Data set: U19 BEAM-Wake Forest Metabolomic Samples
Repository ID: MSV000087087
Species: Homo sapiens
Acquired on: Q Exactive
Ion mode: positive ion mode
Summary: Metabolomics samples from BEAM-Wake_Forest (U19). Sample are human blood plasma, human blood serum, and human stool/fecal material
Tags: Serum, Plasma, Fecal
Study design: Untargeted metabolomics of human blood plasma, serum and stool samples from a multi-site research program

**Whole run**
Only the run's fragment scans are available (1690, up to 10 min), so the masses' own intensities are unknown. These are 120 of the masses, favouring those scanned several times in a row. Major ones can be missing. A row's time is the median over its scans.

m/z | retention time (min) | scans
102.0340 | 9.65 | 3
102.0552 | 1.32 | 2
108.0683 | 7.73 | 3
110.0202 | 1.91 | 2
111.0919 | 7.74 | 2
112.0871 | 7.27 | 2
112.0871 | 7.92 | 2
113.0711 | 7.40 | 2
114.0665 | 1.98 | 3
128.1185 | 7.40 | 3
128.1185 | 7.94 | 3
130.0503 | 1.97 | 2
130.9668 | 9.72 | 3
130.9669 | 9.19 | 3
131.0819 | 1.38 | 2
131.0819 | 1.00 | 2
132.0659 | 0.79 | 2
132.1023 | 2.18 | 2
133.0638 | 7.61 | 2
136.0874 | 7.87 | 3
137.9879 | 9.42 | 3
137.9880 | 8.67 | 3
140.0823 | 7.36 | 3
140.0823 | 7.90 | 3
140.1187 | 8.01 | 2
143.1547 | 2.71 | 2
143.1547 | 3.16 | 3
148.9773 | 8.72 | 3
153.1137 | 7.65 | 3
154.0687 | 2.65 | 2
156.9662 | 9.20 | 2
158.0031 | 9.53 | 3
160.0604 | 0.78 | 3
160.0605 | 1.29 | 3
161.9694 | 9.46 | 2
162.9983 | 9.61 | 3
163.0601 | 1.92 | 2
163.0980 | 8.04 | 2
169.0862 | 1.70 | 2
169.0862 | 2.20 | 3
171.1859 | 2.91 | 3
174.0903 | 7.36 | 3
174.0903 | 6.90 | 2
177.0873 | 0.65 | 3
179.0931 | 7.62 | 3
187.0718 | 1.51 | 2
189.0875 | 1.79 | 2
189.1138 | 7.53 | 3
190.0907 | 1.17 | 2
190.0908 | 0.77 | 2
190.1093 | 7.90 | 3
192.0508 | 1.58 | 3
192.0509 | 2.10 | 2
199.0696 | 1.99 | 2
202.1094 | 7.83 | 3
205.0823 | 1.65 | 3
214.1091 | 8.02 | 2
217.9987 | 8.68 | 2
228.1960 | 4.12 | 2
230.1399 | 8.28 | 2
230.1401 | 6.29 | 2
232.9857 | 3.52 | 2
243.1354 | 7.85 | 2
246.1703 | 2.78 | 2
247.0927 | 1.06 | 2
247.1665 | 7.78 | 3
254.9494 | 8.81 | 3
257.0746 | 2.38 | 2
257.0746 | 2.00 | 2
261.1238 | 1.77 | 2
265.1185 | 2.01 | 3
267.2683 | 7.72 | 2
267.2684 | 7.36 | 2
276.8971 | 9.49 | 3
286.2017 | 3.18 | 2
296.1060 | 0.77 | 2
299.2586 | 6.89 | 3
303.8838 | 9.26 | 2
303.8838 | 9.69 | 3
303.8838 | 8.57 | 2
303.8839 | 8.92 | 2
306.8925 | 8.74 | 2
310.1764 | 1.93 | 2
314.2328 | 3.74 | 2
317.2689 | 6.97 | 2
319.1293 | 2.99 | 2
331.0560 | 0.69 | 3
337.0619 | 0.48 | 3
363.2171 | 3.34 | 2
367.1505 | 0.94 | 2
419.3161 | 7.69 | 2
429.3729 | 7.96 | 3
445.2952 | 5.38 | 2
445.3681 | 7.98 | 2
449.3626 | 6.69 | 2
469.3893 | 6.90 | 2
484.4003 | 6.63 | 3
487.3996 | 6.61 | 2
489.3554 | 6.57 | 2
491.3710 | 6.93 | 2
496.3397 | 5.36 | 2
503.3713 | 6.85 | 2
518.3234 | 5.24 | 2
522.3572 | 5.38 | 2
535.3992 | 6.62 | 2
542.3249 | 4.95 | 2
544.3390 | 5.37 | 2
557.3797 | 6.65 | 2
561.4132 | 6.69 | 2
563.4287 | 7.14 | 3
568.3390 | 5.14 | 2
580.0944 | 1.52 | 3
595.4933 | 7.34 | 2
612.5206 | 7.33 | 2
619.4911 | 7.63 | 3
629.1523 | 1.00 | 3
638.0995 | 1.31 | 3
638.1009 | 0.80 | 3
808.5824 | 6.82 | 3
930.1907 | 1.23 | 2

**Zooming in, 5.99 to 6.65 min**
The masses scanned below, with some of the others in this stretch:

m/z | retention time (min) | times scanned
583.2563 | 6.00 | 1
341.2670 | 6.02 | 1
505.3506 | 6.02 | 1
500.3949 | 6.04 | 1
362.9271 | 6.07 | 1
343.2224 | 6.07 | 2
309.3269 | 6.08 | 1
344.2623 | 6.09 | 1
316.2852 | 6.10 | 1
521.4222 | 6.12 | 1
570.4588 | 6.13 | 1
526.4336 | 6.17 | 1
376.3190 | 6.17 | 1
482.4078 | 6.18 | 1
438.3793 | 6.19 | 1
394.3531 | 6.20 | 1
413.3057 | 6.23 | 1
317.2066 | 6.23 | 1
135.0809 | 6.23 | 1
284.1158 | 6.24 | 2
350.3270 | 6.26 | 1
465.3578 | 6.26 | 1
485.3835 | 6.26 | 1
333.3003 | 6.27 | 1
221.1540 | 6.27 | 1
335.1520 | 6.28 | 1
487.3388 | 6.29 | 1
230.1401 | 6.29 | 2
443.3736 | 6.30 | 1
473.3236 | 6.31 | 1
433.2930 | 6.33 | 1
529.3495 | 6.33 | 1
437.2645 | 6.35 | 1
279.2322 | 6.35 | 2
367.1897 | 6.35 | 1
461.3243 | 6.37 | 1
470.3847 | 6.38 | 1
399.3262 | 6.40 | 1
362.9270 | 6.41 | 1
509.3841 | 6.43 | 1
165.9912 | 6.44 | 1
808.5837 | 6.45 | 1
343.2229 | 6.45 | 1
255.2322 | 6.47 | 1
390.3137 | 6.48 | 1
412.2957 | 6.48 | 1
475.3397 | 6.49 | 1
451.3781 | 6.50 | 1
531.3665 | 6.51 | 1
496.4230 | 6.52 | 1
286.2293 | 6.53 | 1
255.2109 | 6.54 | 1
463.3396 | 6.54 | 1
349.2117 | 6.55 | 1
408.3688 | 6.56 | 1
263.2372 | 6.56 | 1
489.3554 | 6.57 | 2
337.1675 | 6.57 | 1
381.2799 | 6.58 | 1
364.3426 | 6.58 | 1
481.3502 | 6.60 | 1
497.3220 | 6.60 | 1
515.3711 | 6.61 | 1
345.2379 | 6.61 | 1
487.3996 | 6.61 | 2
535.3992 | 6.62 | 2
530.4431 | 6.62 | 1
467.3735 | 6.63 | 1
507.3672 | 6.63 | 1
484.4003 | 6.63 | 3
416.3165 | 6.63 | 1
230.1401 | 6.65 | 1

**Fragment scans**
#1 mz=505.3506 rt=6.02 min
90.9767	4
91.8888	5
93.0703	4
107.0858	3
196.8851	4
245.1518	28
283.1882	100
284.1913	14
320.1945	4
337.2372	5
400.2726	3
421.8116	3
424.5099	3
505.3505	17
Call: Likely formula C28H50O6 ([M+Na]+, ion C28H50NaO6+). Another ion of the same compound would help confirm this.
Peaks: 93.0703: C7H9+; 245.1518: C14H22NaO2+; 283.1882: C14H28NaO4+; 337.2372: C20H33O4+; 505.3505: C28H50NaO6+ (precursor)

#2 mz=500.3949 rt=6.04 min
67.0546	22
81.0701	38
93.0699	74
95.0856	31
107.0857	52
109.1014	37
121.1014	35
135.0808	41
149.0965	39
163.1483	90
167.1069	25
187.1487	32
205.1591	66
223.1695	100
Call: Elutes with scan 1, and the two masses fit one molecule, C28H50O6, as [M+Na]+ there and [M+NH4]+ here. That would make the ion C28H54NO6+.
Peaks: 67.0546: C5H7+; 81.0701: C6H9+; 93.0699: C7H9+; 95.0856: C7H11+; 107.0857: C8H11+; 109.1014: C8H13+; 121.1014: C9H13+; 135.0808: C9H11O+; 149.0965: C10H13O+; 163.1483: C12H19+; 167.1069: C10H15O2+; 187.1487: C14H19+; 205.1591: C14H21O+; 223.1695: C14H23O2+

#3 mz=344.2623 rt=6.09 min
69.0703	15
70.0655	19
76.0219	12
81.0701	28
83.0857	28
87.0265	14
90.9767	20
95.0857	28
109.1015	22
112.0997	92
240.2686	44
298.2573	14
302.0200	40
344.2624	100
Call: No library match. No formula scored well. Neutral losses: CH2O2 to 298.2573. Small ions: 109.1015 C8H13+, 95.0857 C7H11+, 83.0857 C6H11+, 81.0701 C6H9+, 70.0655 C4H8N+, 69.0703 C5H9+. Often a marker: 70.0655 (proline immonium); isomers are possible.

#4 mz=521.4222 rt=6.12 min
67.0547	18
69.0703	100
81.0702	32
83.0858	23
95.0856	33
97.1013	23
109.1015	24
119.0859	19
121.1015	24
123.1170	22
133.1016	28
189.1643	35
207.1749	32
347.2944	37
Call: Composition C32H57O5+; not identified further.
Peaks: 67.0547: C5H7+; 69.0703: C5H9+; 81.0702: C6H9+; 83.0858: C6H11+; 95.0856: C7H11+; 97.1013: C7H13+; 109.1015: C8H13+; 119.0859: C9H11+; 121.1015: C9H13+; 123.1170: C9H15+; 133.1016: C10H13+; 189.1643: C14H21+; 207.1749: C14H23O+; 347.2944: C23H39O2+

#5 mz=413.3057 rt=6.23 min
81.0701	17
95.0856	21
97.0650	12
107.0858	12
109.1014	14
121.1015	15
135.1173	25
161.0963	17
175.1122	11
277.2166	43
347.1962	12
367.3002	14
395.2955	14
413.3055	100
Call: Likely formula C27H40O3 ([M+H]+, ion C27H41O3+).
Possible structures for C27H40O3 [M+H]+ (probability): CC(CCCC(C)C1CCC2C3C=CC4=CC(=O)CCC4(C)C3CCC12C)C(=O)O (in silico) (0.15); COC(=O)CCCCC(C)C1CCC2C3C=CC4=CC(=O)CCC4(C)C3CCC12C (0.04); none of these (0.81)
Peaks: 81.0701: C6H9+; 95.0856: C7H11+; 97.0650: C6H9O+; 107.0858: C8H11+; 109.1014: C8H13+; 121.1015: C9H13+; 135.1173: C10H15+; 161.0963: C11H13O+; 175.1122: C12H15O+; 277.2166: C18H29O2+; 367.3002: C26H39O+ (CH2O2 lost); 395.2955: C27H39O2+ (H2O lost); 413.3055: C27H41O3+ (precursor)

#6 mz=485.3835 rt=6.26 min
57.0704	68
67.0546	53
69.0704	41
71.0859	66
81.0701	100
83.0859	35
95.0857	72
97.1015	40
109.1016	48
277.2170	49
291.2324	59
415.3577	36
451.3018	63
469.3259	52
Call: Likely formula C28H52O6 ([M+H]+, ion C28H53O6+).
Peaks: 57.0704: C4H9+; 67.0546: C5H7+; 69.0704: C5H9+; 71.0859: C5H11+; 81.0701: C6H9+; 83.0859: C6H11+; 95.0857: C7H11+; 97.1015: C7H13+; 109.1016: C8H13+

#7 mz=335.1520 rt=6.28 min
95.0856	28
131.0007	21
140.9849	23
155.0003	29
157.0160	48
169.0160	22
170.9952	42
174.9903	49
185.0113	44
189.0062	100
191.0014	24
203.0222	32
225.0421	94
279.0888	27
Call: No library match. No formula scored well. Neutral losses: C4H8 to 279.0888. Small ions: 95.0856 C7H11+.

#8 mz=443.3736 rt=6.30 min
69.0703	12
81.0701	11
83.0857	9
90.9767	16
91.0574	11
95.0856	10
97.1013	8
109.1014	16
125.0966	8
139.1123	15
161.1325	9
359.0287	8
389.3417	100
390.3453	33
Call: Best ion formula, uncertain: C26H51O5+.
Peaks: 69.0703: C5H9+; 81.0701: C6H9+; 83.0857: C6H11+; 95.0856: C7H11+; 97.1013: C7H13+; 109.1014: C8H13+; 125.0966: C8H13O+; 139.1123: C9H15O+; 161.1325: C12H17+; 389.3417: C26H45O2+ (3 H2O lost)

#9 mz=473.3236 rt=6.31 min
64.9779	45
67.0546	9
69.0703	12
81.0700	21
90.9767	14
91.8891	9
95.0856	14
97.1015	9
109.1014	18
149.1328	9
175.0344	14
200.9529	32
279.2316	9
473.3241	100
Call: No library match. No formula scored well. Small ions: 149.1328 C11H17+, 109.1014 C8H13+, 97.1015 C7H13+, 95.0856 C7H11+, 81.0700 C6H9+, 69.0703 C5H9+, 67.0546 C5H7+.

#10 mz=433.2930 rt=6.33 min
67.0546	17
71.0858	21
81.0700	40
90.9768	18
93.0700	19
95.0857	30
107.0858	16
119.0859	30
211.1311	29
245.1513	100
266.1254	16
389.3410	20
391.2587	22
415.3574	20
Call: Best ion formula, uncertain: C24H42NaO5+. Another ion of the same compound would help confirm this.
Peaks: 67.0546: C5H7+; 71.0858: C5H11+; 81.0700: C6H9+; 93.0700: C7H9+; 95.0857: C7H11+; 107.0858: C8H11+; 119.0859: C9H11+; 211.1311: C10H20NaO3+; 245.1513: C14H22NaO2+

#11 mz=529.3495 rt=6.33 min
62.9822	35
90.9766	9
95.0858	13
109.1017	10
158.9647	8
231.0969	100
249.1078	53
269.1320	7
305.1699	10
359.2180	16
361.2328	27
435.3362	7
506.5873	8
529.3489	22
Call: Best ion formula, uncertain: C30H50NaO6+. A better scan would help confirm this.

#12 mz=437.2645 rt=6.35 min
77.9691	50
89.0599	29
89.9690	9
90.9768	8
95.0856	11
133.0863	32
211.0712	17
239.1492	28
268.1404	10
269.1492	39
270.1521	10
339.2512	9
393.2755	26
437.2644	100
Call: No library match. No formula scored well. Neutral losses: CO2 to 393.2755. Small ions: 133.0863 C6H13O3+, 95.0856 C7H11+, 89.0599 C4H9O2+. Often a marker: 133.0863 (polyethylene glycol unit), 89.0599 (polyethylene glycol unit); isomers are possible.

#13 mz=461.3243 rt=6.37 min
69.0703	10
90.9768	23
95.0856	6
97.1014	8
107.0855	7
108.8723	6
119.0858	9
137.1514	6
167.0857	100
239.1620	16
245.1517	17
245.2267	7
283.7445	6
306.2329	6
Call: Best ion formula, uncertain: C26H46NaO5+. Another ion of the same compound would help confirm this.
Peaks: 69.0703: C5H9+; 95.0856: C7H11+; 97.1014: C7H13+; 107.0855: C8H11+; 119.0858: C9H11+; 167.0857: C13H11+; 239.1620: C12H24NaO3+; 245.1517: C14H22NaO2+; 245.2267: C18H29+

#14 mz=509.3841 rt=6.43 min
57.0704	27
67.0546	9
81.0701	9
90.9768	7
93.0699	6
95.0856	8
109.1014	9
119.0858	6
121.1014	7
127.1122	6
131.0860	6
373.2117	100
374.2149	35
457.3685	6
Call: Best ion formula, uncertain: C30H53O6+. The call may need more than this one scan. Much of the strong signal is not assigned to this ion.

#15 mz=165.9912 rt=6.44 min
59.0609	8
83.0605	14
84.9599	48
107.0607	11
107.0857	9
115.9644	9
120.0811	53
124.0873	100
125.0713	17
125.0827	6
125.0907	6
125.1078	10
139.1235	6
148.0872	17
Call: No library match. No formula scored well.

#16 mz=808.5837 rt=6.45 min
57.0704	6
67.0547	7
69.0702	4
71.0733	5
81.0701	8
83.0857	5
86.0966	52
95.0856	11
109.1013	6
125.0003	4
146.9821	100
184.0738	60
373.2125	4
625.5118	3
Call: Best ion formula, uncertain: C44H84NNaO8P+.
Peaks: 57.0704: C4H9+; 67.0547: C5H7+; 81.0701: C6H9+; 83.0857: C6H11+; 86.0966: C5H12N+; 95.0856: C7H11+; 109.1013: C8H13+; 146.9821: C2H5NaO4P+

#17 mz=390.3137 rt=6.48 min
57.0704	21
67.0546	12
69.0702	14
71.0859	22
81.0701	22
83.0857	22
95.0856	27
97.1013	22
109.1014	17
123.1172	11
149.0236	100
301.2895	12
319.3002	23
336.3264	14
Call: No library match. Ranked ion formulas (unconfirmed): C21H45NO3P+, score 0.46. Small ions: 123.1172 C9H15+, 109.1014 C8H13+, 97.1013 C7H13+, 95.0856 C7H11+, 83.0857 C6H11+, 81.0701 C6H9+, 71.0859 C5H11+, 69.0702 C5H9+, 67.0546 C5H7+, 57.0704 C4H9+.

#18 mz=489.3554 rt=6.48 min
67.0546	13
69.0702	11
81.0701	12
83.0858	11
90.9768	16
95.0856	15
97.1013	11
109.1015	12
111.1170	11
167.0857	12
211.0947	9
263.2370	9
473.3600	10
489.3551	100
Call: Likely formula C28H50O5 ([M+Na]+, ion C28H50NaO5+). Another ion of the same compound would help confirm this.
Peaks: 67.0546: C5H7+; 69.0702: C5H9+; 81.0701: C6H9+; 83.0858: C6H11+; 95.0856: C7H11+; 97.1013: C7H13+; 109.1015: C8H13+; 111.1170: C8H15+; 167.0857: C13H11+; 211.0947: C9H16NaO4+; 263.2370: C18H31O+; 489.3551: C28H50NaO5+ (precursor)

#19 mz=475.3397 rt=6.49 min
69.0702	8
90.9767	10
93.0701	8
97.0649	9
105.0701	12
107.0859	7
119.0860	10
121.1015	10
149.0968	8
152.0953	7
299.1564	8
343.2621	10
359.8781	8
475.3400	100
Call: Likely formula C27H48O5 ([M+Na]+, ion C27H48NaO5+). Another ion of the same compound would help confirm this.
Peaks: 69.0702: C5H9+; 93.0701: C7H9+; 97.0649: C6H9O+; 105.0701: C8H9+; 107.0859: C8H11+; 119.0860: C9H11+; 121.1015: C9H13+; 149.0968: C10H13O+; 343.2621: C21H36NaO2+; 475.3400: C27H48NaO5+ (precursor)

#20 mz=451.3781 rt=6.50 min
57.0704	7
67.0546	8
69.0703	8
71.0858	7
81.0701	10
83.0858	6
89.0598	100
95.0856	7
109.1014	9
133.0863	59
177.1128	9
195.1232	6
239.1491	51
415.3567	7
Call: Best ion formula, uncertain: C28H51O4+. Another ion of the same compound would help confirm this.
Peaks: 57.0704: C4H9+; 67.0546: C5H7+; 69.0703: C5H9+; 71.0858: C5H11+; 81.0701: C6H9+; 83.0858: C6H11+; 95.0856: C7H11+; 109.1014: C8H13+; 415.3567: C28H47O2+ (2 H2O lost)

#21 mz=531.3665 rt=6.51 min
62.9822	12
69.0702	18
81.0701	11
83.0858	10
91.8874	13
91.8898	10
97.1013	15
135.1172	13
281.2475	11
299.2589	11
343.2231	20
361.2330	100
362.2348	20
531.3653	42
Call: Best ion formula, uncertain: C27H56KO7+. Another ion of the same compound would help confirm this.

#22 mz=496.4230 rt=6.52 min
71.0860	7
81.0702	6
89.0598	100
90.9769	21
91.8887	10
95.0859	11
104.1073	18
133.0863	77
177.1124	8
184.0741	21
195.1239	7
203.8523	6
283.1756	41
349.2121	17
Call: Likely formula C26H54O7 ([M+NH4]+, ion C26H58NO7+).
Peaks: 71.0860: C5H11+; 81.0702: C6H9+; 95.0859: C7H11+; 195.1239: C8H19O5+; 283.1756: C12H27O7+

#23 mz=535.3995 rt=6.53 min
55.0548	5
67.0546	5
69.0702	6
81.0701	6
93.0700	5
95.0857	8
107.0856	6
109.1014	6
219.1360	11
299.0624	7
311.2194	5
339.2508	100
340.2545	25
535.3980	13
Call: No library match. No formula scored well. Small ions: 109.1014 C8H13+, 107.0856 C8H11+, 95.0857 C7H11+, 81.0701 C6H9+, 69.0702 C5H9+, 67.0546 C5H7+, 55.0548 C4H7+.

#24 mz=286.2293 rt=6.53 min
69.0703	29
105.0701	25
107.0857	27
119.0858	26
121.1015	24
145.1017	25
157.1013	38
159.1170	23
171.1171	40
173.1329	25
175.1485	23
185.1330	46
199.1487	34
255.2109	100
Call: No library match. No formula scored well. Small ions: 173.1329 C13H17+, 171.1171 C13H15+, 159.1170 C12H15+, 157.1013 C12H13+, 145.1017 C11H13+, 121.1015 C9H13+, 119.0858 C9H11+, 107.0857 C8H11+, 105.0701 C8H9+, 69.0703 C5H9+.

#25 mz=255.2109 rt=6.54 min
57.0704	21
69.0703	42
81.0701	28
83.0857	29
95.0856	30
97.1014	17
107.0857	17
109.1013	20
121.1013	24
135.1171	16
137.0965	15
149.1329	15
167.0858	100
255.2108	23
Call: Best ion formula, uncertain: C19H27+. May be an in-source fragment.
Peaks: 57.0704: C4H9+; 69.0703: C5H9+; 81.0701: C6H9+; 83.0857: C6H11+; 95.0856: C7H11+; 97.1014: C7H13+; 107.0857: C8H11+; 109.1013: C8H13+; 121.1013: C9H13+; 135.1171: C10H15+; 149.1329: C11H17+; 255.2108: C19H27+ (precursor)

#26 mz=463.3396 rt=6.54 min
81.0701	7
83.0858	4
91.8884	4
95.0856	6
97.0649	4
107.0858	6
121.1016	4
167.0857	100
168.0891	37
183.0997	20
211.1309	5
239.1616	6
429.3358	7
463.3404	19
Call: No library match. No formula scored well. Small ions: 107.0858 C8H11+, 95.0856 C7H11+, 81.0701 C6H9+.

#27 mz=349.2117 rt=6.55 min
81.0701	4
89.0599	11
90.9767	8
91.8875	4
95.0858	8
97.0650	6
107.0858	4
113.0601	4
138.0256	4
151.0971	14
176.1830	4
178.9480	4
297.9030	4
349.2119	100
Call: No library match. Ranked ion formulas (unconfirmed): C19H29N2O4+, score 0.08. Small ions: 151.0971 C6H15O4+, 113.0601 C6H9O2+, 107.0858 C8H11+, 97.0650 C6H9O+, 95.0858 C7H11+, 89.0599 C4H9O2+, 81.0701 C6H9+. Often a marker: 89.0599 (polyethylene glycol unit); isomers are possible.

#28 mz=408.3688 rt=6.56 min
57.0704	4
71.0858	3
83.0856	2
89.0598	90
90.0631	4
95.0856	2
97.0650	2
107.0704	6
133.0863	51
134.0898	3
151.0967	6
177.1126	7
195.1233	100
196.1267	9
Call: [M+NH4]+ of C22H46O5; a weak lead is 2-[2-[2-(2-tetradecoxyethoxy)ethoxy]ethoxy]ethanol, CCCCCCCCCCCCCCOCCOCCOCCOCCO or something close to it. Likely class: Organooxygen compounds.
Peaks: 107.0704: C4H11O3+; 151.0967: C6H15O4+; 195.1233: C8H19O5+

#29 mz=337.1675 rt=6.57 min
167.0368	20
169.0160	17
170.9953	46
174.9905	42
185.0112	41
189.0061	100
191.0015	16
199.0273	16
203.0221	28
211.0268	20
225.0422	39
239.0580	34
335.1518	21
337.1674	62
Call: Reads as metal adduct ion.

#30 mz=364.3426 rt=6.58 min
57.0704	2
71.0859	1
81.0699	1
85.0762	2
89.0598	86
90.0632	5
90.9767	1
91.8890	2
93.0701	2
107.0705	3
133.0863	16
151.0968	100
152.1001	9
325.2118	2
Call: [M+NH4]+ of C20H42O4; a weak lead is 2-[2-(2-tetradecoxyethoxy)ethoxy]ethanol, CCCCCCCCCCCCCCOCCOCCOCCO or something close to it.
Peaks: 151.0968: C6H15O4+

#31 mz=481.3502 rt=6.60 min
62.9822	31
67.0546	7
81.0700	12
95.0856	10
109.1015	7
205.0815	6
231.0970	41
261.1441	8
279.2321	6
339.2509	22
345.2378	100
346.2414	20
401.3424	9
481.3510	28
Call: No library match. No formula scored well. Small ions: 109.1015 C8H13+, 95.0856 C7H11+, 81.0700 C6H9+, 67.0546 C5H7+.

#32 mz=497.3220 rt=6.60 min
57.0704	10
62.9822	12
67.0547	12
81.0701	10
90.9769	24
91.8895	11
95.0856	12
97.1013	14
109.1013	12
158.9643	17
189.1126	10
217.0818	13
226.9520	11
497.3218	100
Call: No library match. No formula scored well. Small ions: 109.1013 C8H13+, 97.1013 C7H13+, 95.0856 C7H11+, 81.0701 C6H9+, 67.0547 C5H7+, 57.0704 C4H9+.

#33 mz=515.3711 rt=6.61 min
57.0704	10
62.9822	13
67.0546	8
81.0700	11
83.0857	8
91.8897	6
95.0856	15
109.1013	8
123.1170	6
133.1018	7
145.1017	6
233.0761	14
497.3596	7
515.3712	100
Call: Best ion formula, uncertain: C30H52NaO5+. Another ion of the same compound would help confirm this.
Peaks: 57.0704: C4H9+; 67.0546: C5H7+; 81.0700: C6H9+; 83.0857: C6H11+; 95.0856: C7H11+; 109.1013: C8H13+; 123.1170: C9H15+; 133.1018: C10H13+; 145.1017: C11H13+; 497.3596: C30H50NaO4+ (H2O lost); 515.3712: C30H52NaO5+ (precursor)

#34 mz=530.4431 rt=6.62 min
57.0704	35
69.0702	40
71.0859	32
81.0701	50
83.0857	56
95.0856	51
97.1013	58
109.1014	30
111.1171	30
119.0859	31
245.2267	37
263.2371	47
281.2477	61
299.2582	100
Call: Likely formula C30H56O6 ([M+NH4]+, ion C30H60NO6+). A better scan would help confirm this.
Peaks: 57.0704: C4H9+; 69.0702: C5H9+; 71.0859: C5H11+; 81.0701: C6H9+; 83.0857: C6H11+; 95.0856: C7H11+; 97.1013: C7H13+; 109.1014: C8H13+; 111.1171: C8H15+; 119.0859: C9H11+; 245.2267: C18H29+; 263.2371: C18H31O+; 281.2477: C18H33O2+; 299.2582: C18H35O3+

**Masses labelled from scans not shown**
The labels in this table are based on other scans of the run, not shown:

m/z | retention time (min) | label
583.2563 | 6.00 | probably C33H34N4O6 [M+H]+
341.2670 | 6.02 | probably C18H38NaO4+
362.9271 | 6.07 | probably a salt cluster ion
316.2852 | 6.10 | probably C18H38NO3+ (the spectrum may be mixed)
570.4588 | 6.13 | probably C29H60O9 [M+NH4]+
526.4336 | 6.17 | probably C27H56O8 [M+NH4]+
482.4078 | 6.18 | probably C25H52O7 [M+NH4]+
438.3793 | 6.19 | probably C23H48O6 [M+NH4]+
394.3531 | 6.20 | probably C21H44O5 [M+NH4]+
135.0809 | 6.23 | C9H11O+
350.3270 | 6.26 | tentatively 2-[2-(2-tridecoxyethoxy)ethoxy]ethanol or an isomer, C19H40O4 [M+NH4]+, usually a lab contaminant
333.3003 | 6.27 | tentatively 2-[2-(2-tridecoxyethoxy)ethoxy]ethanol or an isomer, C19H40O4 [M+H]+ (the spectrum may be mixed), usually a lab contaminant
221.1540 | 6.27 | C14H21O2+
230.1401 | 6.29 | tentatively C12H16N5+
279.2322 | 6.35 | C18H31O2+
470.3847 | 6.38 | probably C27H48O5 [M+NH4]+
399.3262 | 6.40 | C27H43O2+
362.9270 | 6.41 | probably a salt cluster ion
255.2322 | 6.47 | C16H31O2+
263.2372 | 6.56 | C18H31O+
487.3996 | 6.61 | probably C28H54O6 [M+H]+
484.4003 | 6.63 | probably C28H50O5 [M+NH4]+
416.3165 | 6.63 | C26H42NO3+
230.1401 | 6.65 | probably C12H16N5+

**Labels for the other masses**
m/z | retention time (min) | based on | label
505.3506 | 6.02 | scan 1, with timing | probably [M+Na]+ of the molecule that gives 500.3949 (C28H50O6)
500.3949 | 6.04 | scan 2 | probably C28H50O6 [M+NH4]+
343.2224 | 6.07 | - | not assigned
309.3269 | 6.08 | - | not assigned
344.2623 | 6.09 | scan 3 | not assigned
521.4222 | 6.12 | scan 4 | C32H57O5+
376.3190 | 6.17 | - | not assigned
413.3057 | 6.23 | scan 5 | probably C27H40O3 [M+H]+
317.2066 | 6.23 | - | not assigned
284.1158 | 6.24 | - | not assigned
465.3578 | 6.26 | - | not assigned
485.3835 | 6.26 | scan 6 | probably C28H52O6 [M+H]+
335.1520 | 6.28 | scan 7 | not assigned
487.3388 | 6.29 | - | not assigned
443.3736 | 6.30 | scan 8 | tentatively C26H51O5+
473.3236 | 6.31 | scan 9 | not assigned
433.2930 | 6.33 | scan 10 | tentatively C24H42NaO5+
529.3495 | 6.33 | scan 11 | tentatively C30H50NaO6+
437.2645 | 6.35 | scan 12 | not assigned
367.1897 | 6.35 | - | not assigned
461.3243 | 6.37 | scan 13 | tentatively C26H46NaO5+
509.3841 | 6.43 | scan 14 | tentatively C30H53O6+ (the spectrum may be mixed)
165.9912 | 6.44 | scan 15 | not assigned
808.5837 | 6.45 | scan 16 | tentatively C44H84NNaO8P+
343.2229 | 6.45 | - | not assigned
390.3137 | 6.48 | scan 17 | not assigned
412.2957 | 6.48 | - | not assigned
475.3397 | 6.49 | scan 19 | probably C27H48O5 [M+Na]+
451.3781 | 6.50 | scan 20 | tentatively C28H51O4+
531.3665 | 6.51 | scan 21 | tentatively C27H56KO7+
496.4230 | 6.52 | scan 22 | probably C26H54O7 [M+NH4]+
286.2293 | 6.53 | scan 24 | not assigned
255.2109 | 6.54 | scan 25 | tentatively C19H27+
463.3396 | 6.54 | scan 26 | not assigned
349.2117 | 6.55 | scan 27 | not assigned
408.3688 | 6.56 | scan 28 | tentatively 2-[2-[2-(2-tetradecoxyethoxy)ethoxy]ethoxy]ethanol or an isomer, C22H46O5 [M+NH4]+, usually a lab contaminant
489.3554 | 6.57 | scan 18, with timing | probably [M+Na]+ of the molecule that gives 484.4003 (C28H50O5)
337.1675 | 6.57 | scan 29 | probably a metal adduct ion
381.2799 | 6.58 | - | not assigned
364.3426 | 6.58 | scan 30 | tentatively 2-[2-(2-tetradecoxyethoxy)ethoxy]ethanol or an isomer, C20H42O4 [M+NH4]+, usually a lab contaminant
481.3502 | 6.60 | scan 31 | not assigned
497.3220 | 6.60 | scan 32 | not assigned
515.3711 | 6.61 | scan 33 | tentatively C30H52NaO5+
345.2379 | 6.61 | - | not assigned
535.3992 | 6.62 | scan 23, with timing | probably [M+Na]+ of the molecule that gives 530.4431 (C30H56O6)
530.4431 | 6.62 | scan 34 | probably C30H56O6 [M+NH4]+
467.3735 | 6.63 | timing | probably [M+H]+ of the molecule that gives 484.4003 (C28H50O5)
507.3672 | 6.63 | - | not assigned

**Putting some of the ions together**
- At 6.04 min, 2 masses probably come from one molecule, C28H50O6: 500.3949 [M+NH4]+ and 505.3506 [M+Na]+.
- At 6.62 min, 2 masses probably come from one molecule, C30H56O6: 530.4431 [M+NH4]+ and 535.3992 [M+Na]+.
- At 6.63 min, 3 masses probably come from one molecule, C28H50O5: 484.4003 [M+NH4]+, 467.3735 [M+H]+ and 489.3554 [M+Na]+.